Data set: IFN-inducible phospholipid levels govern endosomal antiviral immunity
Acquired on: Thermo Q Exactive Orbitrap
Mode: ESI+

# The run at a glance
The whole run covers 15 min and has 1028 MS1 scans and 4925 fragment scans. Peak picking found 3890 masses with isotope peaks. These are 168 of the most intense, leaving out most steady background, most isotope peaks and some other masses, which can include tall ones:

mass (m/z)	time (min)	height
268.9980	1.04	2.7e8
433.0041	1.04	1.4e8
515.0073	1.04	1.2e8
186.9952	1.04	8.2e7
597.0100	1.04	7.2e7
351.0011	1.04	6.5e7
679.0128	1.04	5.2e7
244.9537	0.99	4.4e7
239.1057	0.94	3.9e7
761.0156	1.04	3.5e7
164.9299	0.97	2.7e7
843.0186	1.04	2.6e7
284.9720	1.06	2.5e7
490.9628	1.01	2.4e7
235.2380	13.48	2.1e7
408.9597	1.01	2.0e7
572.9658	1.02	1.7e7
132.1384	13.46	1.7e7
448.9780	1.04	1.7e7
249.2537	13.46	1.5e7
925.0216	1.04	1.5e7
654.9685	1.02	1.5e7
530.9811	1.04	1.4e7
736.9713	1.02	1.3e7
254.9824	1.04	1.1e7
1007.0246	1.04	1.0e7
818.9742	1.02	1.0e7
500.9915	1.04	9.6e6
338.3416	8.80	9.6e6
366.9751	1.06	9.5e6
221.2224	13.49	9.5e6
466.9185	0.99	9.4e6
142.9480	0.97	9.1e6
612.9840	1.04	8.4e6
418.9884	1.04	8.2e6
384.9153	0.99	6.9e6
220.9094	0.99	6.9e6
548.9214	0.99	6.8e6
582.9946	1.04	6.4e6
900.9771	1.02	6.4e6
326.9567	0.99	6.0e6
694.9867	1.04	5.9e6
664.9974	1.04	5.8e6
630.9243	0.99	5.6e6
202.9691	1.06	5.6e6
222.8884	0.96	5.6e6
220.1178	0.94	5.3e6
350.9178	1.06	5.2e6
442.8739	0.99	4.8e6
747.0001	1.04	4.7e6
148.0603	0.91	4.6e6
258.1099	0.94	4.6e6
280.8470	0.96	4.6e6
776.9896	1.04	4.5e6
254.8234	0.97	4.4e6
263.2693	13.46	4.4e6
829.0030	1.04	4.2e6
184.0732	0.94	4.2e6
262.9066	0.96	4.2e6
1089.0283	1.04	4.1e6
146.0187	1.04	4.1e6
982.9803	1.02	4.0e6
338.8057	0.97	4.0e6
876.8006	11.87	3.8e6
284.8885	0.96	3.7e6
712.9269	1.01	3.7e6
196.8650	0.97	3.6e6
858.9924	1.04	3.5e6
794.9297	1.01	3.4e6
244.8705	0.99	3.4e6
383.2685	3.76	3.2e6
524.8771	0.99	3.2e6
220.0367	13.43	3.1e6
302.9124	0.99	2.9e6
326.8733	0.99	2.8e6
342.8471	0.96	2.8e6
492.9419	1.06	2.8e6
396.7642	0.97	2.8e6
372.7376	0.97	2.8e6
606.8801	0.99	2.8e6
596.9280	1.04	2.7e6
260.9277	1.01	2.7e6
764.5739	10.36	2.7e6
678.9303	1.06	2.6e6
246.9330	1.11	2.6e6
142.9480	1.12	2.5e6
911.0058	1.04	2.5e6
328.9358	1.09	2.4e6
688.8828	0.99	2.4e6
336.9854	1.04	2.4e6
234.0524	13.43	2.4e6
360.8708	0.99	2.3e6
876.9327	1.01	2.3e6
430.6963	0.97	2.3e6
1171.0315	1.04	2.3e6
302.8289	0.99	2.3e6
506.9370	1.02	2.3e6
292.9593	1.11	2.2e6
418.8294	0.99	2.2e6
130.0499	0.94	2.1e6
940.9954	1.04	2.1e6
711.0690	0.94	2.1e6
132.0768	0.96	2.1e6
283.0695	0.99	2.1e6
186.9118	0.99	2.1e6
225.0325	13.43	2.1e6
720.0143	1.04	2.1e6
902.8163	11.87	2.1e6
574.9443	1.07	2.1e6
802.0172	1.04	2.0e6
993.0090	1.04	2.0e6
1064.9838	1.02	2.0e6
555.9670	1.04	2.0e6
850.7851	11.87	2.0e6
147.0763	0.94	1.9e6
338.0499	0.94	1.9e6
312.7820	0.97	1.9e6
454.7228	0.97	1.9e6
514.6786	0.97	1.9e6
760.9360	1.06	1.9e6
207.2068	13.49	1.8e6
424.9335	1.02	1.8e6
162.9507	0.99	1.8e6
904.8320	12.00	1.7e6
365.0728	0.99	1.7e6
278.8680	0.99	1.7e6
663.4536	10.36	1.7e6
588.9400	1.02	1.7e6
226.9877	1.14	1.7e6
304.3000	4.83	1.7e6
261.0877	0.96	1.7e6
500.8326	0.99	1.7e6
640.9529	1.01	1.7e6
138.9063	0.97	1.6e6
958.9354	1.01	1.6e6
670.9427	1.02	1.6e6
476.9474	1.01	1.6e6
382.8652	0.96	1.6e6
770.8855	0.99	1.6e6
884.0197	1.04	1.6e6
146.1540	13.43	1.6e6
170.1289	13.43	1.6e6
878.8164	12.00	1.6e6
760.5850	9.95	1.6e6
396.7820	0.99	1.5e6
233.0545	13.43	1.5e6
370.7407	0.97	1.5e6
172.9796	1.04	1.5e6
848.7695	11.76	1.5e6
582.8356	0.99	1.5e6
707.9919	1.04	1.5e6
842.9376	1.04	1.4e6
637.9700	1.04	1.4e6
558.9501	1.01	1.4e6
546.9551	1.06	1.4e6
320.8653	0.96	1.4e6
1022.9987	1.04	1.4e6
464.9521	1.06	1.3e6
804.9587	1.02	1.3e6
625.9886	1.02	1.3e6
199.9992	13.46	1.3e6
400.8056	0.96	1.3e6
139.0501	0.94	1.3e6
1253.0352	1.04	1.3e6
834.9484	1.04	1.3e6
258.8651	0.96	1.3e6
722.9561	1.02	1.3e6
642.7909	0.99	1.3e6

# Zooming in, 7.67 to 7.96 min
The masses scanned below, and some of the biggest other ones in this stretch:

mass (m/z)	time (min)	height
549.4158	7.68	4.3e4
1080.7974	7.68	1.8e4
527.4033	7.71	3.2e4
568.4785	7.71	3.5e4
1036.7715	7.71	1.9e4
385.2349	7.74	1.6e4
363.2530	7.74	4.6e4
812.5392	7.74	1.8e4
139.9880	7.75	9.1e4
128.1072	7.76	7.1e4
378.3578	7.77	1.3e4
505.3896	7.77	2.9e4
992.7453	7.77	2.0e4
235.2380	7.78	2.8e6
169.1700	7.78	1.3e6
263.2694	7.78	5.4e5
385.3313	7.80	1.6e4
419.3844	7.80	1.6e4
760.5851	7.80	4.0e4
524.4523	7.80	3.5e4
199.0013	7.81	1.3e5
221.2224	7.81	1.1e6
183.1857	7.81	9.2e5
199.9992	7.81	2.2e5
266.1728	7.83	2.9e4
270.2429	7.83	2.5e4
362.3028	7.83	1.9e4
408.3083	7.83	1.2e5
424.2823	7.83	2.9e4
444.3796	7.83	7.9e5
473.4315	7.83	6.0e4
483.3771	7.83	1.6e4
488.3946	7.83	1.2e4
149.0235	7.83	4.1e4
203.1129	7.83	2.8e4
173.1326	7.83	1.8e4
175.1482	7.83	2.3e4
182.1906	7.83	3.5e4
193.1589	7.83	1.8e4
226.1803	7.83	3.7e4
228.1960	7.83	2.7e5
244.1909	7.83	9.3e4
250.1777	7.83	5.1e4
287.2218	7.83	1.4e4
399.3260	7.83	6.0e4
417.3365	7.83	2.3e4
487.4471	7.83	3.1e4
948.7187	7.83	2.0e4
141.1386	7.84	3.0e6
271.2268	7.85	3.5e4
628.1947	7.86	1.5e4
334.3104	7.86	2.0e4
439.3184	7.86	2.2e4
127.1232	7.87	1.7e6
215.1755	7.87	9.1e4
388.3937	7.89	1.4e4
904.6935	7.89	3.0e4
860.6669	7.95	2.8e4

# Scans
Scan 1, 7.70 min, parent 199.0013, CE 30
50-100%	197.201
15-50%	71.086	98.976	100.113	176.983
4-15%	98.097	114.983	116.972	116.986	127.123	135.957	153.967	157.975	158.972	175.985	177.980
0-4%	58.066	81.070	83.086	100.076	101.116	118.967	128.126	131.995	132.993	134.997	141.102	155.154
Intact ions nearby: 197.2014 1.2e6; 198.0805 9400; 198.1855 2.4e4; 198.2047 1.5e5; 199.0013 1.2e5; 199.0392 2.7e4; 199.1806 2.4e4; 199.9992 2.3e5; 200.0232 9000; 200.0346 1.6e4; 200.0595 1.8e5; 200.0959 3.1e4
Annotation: Unassigned. The spectrum may be mixed.

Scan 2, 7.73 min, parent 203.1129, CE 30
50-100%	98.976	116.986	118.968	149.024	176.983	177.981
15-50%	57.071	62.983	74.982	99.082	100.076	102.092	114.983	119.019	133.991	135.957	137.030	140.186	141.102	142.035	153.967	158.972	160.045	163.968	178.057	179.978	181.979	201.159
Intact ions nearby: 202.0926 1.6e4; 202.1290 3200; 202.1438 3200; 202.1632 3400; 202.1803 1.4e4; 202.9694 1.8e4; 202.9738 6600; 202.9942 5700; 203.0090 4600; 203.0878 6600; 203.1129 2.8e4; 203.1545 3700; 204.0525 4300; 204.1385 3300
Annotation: Low-mass fragments fit 102.092 C5H12NO+, 100.076 C5H10NO+. The spectrum may be mixed.

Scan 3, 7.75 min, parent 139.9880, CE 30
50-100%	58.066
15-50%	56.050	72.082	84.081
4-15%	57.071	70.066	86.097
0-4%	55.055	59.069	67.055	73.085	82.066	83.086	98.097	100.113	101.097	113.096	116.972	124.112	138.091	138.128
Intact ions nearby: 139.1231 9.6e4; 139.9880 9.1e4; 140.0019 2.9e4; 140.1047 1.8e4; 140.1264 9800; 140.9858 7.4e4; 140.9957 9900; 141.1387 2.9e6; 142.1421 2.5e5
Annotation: Unassigned.

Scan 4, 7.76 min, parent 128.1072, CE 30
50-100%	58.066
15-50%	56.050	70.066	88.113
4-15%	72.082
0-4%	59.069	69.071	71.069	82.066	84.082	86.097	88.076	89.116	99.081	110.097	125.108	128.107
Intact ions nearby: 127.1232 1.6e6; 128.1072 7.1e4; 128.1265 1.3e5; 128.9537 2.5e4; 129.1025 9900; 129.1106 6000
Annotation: Ion C7H14NO+, likely [M+H]+ of C7H13NO; structure open. The spectrum may be mixed.
Peak formulas, by exact mass: 56.050 C3H6N+ (C4H8O lost); 58.066 C3H8N+ (C4H6O lost); 70.066 C4H8N+ (C3H6O lost); 72.082 C4H10N+ (C3H4O lost); 128.107 C7H14NO+ precursor

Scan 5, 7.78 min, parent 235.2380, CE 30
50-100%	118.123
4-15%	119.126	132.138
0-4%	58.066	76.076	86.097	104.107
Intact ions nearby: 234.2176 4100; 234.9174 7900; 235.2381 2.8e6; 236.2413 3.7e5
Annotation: Ion formula probably C12H31N2O2+. The call may need more than this one scan.
Peak formulas, by exact mass: 118.123 C6H16NO+ (C6H15NO lost); 132.138 C7H18NO+ (C5H13NO lost)

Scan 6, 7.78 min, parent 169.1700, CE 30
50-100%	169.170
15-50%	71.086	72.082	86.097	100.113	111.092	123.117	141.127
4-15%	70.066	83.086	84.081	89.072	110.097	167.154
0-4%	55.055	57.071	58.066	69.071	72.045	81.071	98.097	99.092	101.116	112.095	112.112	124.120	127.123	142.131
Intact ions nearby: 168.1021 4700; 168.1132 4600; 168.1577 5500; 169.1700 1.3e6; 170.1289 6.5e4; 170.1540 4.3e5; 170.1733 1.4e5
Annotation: Ion formula probably C10H21N2+.
Peak formulas, by exact mass: 55.055 C4H7+ (C6H14N2 lost); 57.071 C4H9+ (C6H12N2 lost); 58.066 C3H8N+ (C7H13N lost); 69.071 C5H9+ (C5H12N2 lost); 70.066 C4H8N+ (C6H13N lost); 71.086 C5H11+ (C5H10N2 lost); 72.082 C4H10N+ (C6H11N lost); 81.071 C6H9+ (C4H12N2 lost); 83.086 C6H11+ (C4H10N2 lost); 84.081 C5H10N+ (C5H11N lost); 86.097 C5H12N+ (C5H9N lost); 98.097 C6H12N+ (C4H9N lost); 99.092 C5H11N2+ (C5H10 lost); 100.113 C6H14N+ (C4H7N lost); 110.097 C7H12N+ (C3H9N lost); 111.092 C6H11N2+ (C4H10 lost); 112.112 C7H14N+ (C3H7N lost); 123.117 C9H15+ (CH6N2 lost); 127.123 C7H15N2+ (C3H6 lost); 169.170 C10H21N2+ precursor

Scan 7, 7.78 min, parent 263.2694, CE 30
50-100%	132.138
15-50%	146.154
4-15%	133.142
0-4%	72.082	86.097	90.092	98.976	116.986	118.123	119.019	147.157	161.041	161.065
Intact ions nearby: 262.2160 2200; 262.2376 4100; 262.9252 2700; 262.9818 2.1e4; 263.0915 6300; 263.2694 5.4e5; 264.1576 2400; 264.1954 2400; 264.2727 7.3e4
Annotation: Ion C14H35N2O2+, likely [2M+H]+ of C7H17NO; structure open. Another ion of the same compound would help confirm this.
Peak formulas, by exact mass: 132.138 C7H18NO+ (C7H17NO lost); 146.154 C8H20NO+ (C6H15NO lost)

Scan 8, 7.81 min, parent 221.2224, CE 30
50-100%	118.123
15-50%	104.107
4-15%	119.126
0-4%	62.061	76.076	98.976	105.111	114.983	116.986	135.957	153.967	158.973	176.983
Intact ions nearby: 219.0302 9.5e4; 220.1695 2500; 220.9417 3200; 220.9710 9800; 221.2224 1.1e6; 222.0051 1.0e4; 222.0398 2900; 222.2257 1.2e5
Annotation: Low-mass fragments fit 118.123 C6H16NO+, 104.107 C5H14NO+. Possible markers: 104.107 (choline).

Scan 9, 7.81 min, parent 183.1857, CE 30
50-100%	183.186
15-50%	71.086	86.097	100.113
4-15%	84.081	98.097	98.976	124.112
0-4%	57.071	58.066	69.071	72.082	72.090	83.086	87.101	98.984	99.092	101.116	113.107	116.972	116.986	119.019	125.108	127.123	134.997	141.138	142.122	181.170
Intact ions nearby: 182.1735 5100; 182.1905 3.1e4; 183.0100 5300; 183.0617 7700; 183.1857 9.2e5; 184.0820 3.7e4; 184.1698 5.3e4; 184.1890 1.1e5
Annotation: Ion formula C11H23N2+; adduct and structure open.
Peak formulas, by exact mass: 57.071 C4H9+ (C7H14N2 lost); 58.066 C3H8N+ (C8H15N lost); 69.071 C5H9+ (C6H14N2 lost); 71.086 C5H11+ (C6H12N2 lost); 72.082 C4H10N+ (C7H13N lost); 83.086 C6H11+ (C5H12N2 lost); 84.081 C5H10N+ (C6H13N lost); 86.097 C5H12N+ (C6H11N lost); 98.097 C6H12N+ (C5H11N lost); 99.092 C5H11N2+ (C6H12 lost); 100.113 C6H14N+ (C5H9N lost); 113.107 C6H13N2+ (C5H10 lost); 124.112 C8H14N+ (C3H9N lost); 125.108 C7H13N2+ (C4H10 lost); 127.123 C7H15N2+ (C4H8 lost); 183.186 C11H23N2+ precursor

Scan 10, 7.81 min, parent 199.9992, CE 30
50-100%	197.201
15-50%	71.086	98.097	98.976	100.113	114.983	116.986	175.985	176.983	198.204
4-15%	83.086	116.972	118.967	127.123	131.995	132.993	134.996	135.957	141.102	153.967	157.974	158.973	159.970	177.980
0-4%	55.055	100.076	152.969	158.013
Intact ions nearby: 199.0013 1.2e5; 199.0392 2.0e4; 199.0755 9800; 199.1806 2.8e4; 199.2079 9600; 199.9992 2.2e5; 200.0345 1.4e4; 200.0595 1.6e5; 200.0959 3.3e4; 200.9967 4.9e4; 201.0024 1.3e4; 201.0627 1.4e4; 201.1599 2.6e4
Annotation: No annotation. The spectrum may be mixed.

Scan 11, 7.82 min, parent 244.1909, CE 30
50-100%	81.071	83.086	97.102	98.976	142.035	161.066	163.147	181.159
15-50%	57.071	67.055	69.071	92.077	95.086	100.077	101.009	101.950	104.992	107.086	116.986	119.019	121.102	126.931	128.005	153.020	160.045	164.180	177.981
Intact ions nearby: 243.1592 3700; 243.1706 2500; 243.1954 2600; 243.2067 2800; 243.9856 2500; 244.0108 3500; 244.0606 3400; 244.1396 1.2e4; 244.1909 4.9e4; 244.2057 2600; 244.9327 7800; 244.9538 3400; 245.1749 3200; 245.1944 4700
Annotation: Ion formula C13H26NO3+; adduct and structure open.

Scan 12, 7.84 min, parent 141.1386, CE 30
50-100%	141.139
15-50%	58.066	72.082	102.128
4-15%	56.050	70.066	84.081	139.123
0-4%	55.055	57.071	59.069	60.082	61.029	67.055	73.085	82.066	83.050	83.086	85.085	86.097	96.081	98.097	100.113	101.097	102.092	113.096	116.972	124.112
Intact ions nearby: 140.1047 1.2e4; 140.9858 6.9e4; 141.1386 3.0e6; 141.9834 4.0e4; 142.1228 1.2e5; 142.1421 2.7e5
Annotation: Ion C8H17N2+, likely [M+H]+ of C8H16N2; structure open.
Peak formulas, by exact mass: 56.050 C3H6N+ (C5H11N lost); 57.071 C4H9+ (C4H8N2 lost); 58.066 C3H8N+ (C5H9N lost); 60.082 C3H10N+ (C5H7N lost); 70.066 C4H8N+ (C4H9N lost); 72.082 C4H10N+ (C4H7N lost); 84.081 C5H10N+ (C3H7N lost); 86.097 C5H12N+ (C3H5N lost); 102.128 C6H16N+ (C2HN lost); 141.139 C8H17N2+ precursor

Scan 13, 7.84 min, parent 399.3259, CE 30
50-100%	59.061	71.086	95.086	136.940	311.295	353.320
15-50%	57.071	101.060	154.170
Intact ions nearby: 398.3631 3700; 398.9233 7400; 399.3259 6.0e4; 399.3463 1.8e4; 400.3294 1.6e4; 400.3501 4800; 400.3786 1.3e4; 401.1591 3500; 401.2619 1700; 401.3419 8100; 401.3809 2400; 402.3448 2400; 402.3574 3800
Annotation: Ion formula probably C27H43O2+. A better scan would help confirm this.

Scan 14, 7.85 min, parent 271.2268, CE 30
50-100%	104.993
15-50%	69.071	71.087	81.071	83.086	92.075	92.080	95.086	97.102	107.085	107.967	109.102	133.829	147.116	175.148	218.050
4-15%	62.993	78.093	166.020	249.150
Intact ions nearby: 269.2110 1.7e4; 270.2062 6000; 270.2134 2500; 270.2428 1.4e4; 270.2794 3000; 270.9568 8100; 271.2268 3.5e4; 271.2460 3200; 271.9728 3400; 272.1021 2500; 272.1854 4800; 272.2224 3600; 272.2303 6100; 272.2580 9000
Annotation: Ion formula probably C16H31O3+. The call may need more than this one scan. Much of the strong signal is not assigned to this ion.

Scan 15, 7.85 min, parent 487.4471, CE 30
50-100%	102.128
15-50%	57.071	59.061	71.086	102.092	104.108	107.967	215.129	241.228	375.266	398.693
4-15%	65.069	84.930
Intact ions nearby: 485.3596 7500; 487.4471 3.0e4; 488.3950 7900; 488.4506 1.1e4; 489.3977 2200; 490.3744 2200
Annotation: Low-mass fragments fit 104.108 C5H14NO+, 102.128 C6H16N+, 102.092 C5H12NO+, 71.086 C5H11+. Possible markers: 104.108 (choline).

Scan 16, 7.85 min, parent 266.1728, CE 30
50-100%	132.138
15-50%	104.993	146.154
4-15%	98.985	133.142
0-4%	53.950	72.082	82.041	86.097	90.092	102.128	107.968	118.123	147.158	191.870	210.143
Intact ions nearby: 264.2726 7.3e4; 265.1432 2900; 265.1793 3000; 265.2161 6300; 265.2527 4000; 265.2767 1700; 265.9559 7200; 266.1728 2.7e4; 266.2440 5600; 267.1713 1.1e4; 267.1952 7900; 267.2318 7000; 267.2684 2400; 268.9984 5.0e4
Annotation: Ion formula C13H25NNaO3+; adduct and structure open. Another ion of the same compound would help confirm this.
Peak formulas, by exact mass: 132.138 C7H18NO+ (C6H7NaO2 lost); 146.154 C8H20NO+ (C5H5NaO2 lost)

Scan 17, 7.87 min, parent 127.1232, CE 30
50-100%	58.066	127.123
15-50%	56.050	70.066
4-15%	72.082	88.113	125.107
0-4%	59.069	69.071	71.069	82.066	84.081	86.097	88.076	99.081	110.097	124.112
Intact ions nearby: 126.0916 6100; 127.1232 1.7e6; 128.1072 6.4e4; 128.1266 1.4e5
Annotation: Ion C7H15N2+, likely [M+H]+ of C7H14N2; structure open.
Peak formulas, by exact mass: 56.050 C3H6N+ (C4H9N lost); 58.066 C3H8N+ (C4H7N lost); 70.066 C4H8N+ (C3H7N lost); 72.082 C4H10N+ (C3H5N lost); 88.113 C5H14N+ (C2HN lost); 127.123 C7H15N2+ precursor

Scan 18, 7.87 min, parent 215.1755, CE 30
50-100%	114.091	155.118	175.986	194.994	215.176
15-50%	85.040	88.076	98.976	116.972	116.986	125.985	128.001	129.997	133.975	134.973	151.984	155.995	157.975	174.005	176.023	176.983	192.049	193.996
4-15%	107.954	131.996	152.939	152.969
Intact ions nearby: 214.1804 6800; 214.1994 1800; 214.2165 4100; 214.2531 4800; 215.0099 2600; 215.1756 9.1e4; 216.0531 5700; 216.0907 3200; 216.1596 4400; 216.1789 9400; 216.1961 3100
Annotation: Ion formula probably C11H23N2O2+. The call may need more than this one scan. Much of the strong signal is not assigned to this ion.

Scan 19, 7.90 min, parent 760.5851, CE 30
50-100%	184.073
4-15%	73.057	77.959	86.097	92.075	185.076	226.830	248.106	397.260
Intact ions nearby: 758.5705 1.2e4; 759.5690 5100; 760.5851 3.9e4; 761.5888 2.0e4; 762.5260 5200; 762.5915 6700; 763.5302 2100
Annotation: Fragments are those of a phosphatidylcholine. Mass fits PC 34:1, C42H82NO8P, as [M+H]+.
Peak formulas, by exact mass: 86.097 C5H12N+; 184.073 C5H15NO4P+; 248.106 C10H19NO4P+

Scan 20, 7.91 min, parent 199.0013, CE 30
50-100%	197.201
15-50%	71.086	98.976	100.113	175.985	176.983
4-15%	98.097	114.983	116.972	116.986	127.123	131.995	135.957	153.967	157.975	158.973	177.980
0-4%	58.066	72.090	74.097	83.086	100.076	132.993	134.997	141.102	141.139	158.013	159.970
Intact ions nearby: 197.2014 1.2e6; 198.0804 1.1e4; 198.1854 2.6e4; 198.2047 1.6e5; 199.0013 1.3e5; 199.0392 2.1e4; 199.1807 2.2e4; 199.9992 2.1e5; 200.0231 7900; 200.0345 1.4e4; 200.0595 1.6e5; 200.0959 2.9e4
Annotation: No confident match or formula. The spectrum may be mixed.

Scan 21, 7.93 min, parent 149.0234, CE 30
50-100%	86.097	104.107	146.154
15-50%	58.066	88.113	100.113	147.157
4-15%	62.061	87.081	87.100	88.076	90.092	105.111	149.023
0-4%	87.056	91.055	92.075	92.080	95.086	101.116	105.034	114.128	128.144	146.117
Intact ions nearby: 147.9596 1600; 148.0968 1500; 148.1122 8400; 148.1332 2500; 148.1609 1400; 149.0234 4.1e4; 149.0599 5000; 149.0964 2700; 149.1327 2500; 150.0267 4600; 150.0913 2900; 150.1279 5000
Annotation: No confident match or formula.

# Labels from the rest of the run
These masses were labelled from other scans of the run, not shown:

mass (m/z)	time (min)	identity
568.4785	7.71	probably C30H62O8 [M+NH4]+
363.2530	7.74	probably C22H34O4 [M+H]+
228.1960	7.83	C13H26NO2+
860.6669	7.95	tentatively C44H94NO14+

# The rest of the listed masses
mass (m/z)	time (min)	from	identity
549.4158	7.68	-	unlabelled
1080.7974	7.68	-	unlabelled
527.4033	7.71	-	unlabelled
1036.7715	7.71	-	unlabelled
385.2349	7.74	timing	probably [M+Na]+ of the molecule that gives 363.2530 (C22H34O4)
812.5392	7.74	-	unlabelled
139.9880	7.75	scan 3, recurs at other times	unlabelled (perhaps background, or a peak's tail)
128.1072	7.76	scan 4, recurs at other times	probably C7H13NO [M+H]+ (the spectrum may be mixed) (perhaps background, or a peak's tail)
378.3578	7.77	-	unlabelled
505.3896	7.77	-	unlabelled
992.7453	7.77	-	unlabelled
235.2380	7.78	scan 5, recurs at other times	tentatively C12H31N2O2+ (perhaps background, or a peak's tail)
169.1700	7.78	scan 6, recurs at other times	tentatively C10H21N2+ (perhaps background, or a peak's tail)
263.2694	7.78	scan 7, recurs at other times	probably C7H17NO [2M+H]+ (perhaps background, or a peak's tail)
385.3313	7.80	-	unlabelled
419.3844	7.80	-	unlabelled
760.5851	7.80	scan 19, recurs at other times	PC 34:1, C42H82NO8P [M+H]+ (perhaps background, or a peak's tail)
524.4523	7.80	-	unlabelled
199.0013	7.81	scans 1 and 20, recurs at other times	unlabelled (perhaps background, or a peak's tail)
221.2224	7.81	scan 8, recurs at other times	unlabelled (perhaps background, or a peak's tail)
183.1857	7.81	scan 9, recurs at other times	C11H23N2+ (perhaps background, or a peak's tail)
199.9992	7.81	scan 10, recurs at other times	unlabelled (perhaps background, or a peak's tail)
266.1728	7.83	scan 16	probably C13H25NNaO3+
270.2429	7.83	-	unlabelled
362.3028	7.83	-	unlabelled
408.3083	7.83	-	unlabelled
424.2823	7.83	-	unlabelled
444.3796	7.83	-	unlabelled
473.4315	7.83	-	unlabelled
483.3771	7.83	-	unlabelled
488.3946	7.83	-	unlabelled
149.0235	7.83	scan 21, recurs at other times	unlabelled (perhaps background, or a peak's tail)
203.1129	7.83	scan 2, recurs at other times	unlabelled (perhaps background, or a peak's tail)
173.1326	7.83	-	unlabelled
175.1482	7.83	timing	probably [M+H-2H2O]+ of the molecule that gives 228.1960 (C13H22O2)
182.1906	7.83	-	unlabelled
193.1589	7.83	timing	probably [M+H-H2O]+ of the molecule that gives 228.1960 (C13H22O2)
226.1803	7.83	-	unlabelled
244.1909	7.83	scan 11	probably C13H26NO3+
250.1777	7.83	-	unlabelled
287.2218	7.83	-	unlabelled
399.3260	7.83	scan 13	tentatively C27H43O2+
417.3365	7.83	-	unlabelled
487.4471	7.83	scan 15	unlabelled
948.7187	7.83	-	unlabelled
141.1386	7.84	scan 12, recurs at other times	probably C8H16N2 [M+H]+ (perhaps background, or a peak's tail)
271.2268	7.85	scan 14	tentatively C16H31O3+ (the spectrum may be mixed)
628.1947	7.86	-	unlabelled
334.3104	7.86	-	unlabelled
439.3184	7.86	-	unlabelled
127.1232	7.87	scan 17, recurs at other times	probably C7H14N2 [M+H]+ (perhaps background, or a peak's tail)
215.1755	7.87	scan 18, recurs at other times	tentatively C11H23N2O2+ (the spectrum may be mixed) (perhaps background, or a peak's tail)
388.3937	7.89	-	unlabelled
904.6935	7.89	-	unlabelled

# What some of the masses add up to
- At 7.74 min, 2 masses probably come from one molecule, C22H34O4: 363.2530 [M+H]+ and 385.2349 [M+Na]+.
- At 7.83 min, 3 masses probably come from one molecule, C13H22O2: 228.1960 [M+NH4]+, 193.1589 [M+H-H2O]+ and 175.1482 [M+H-2H2O]+.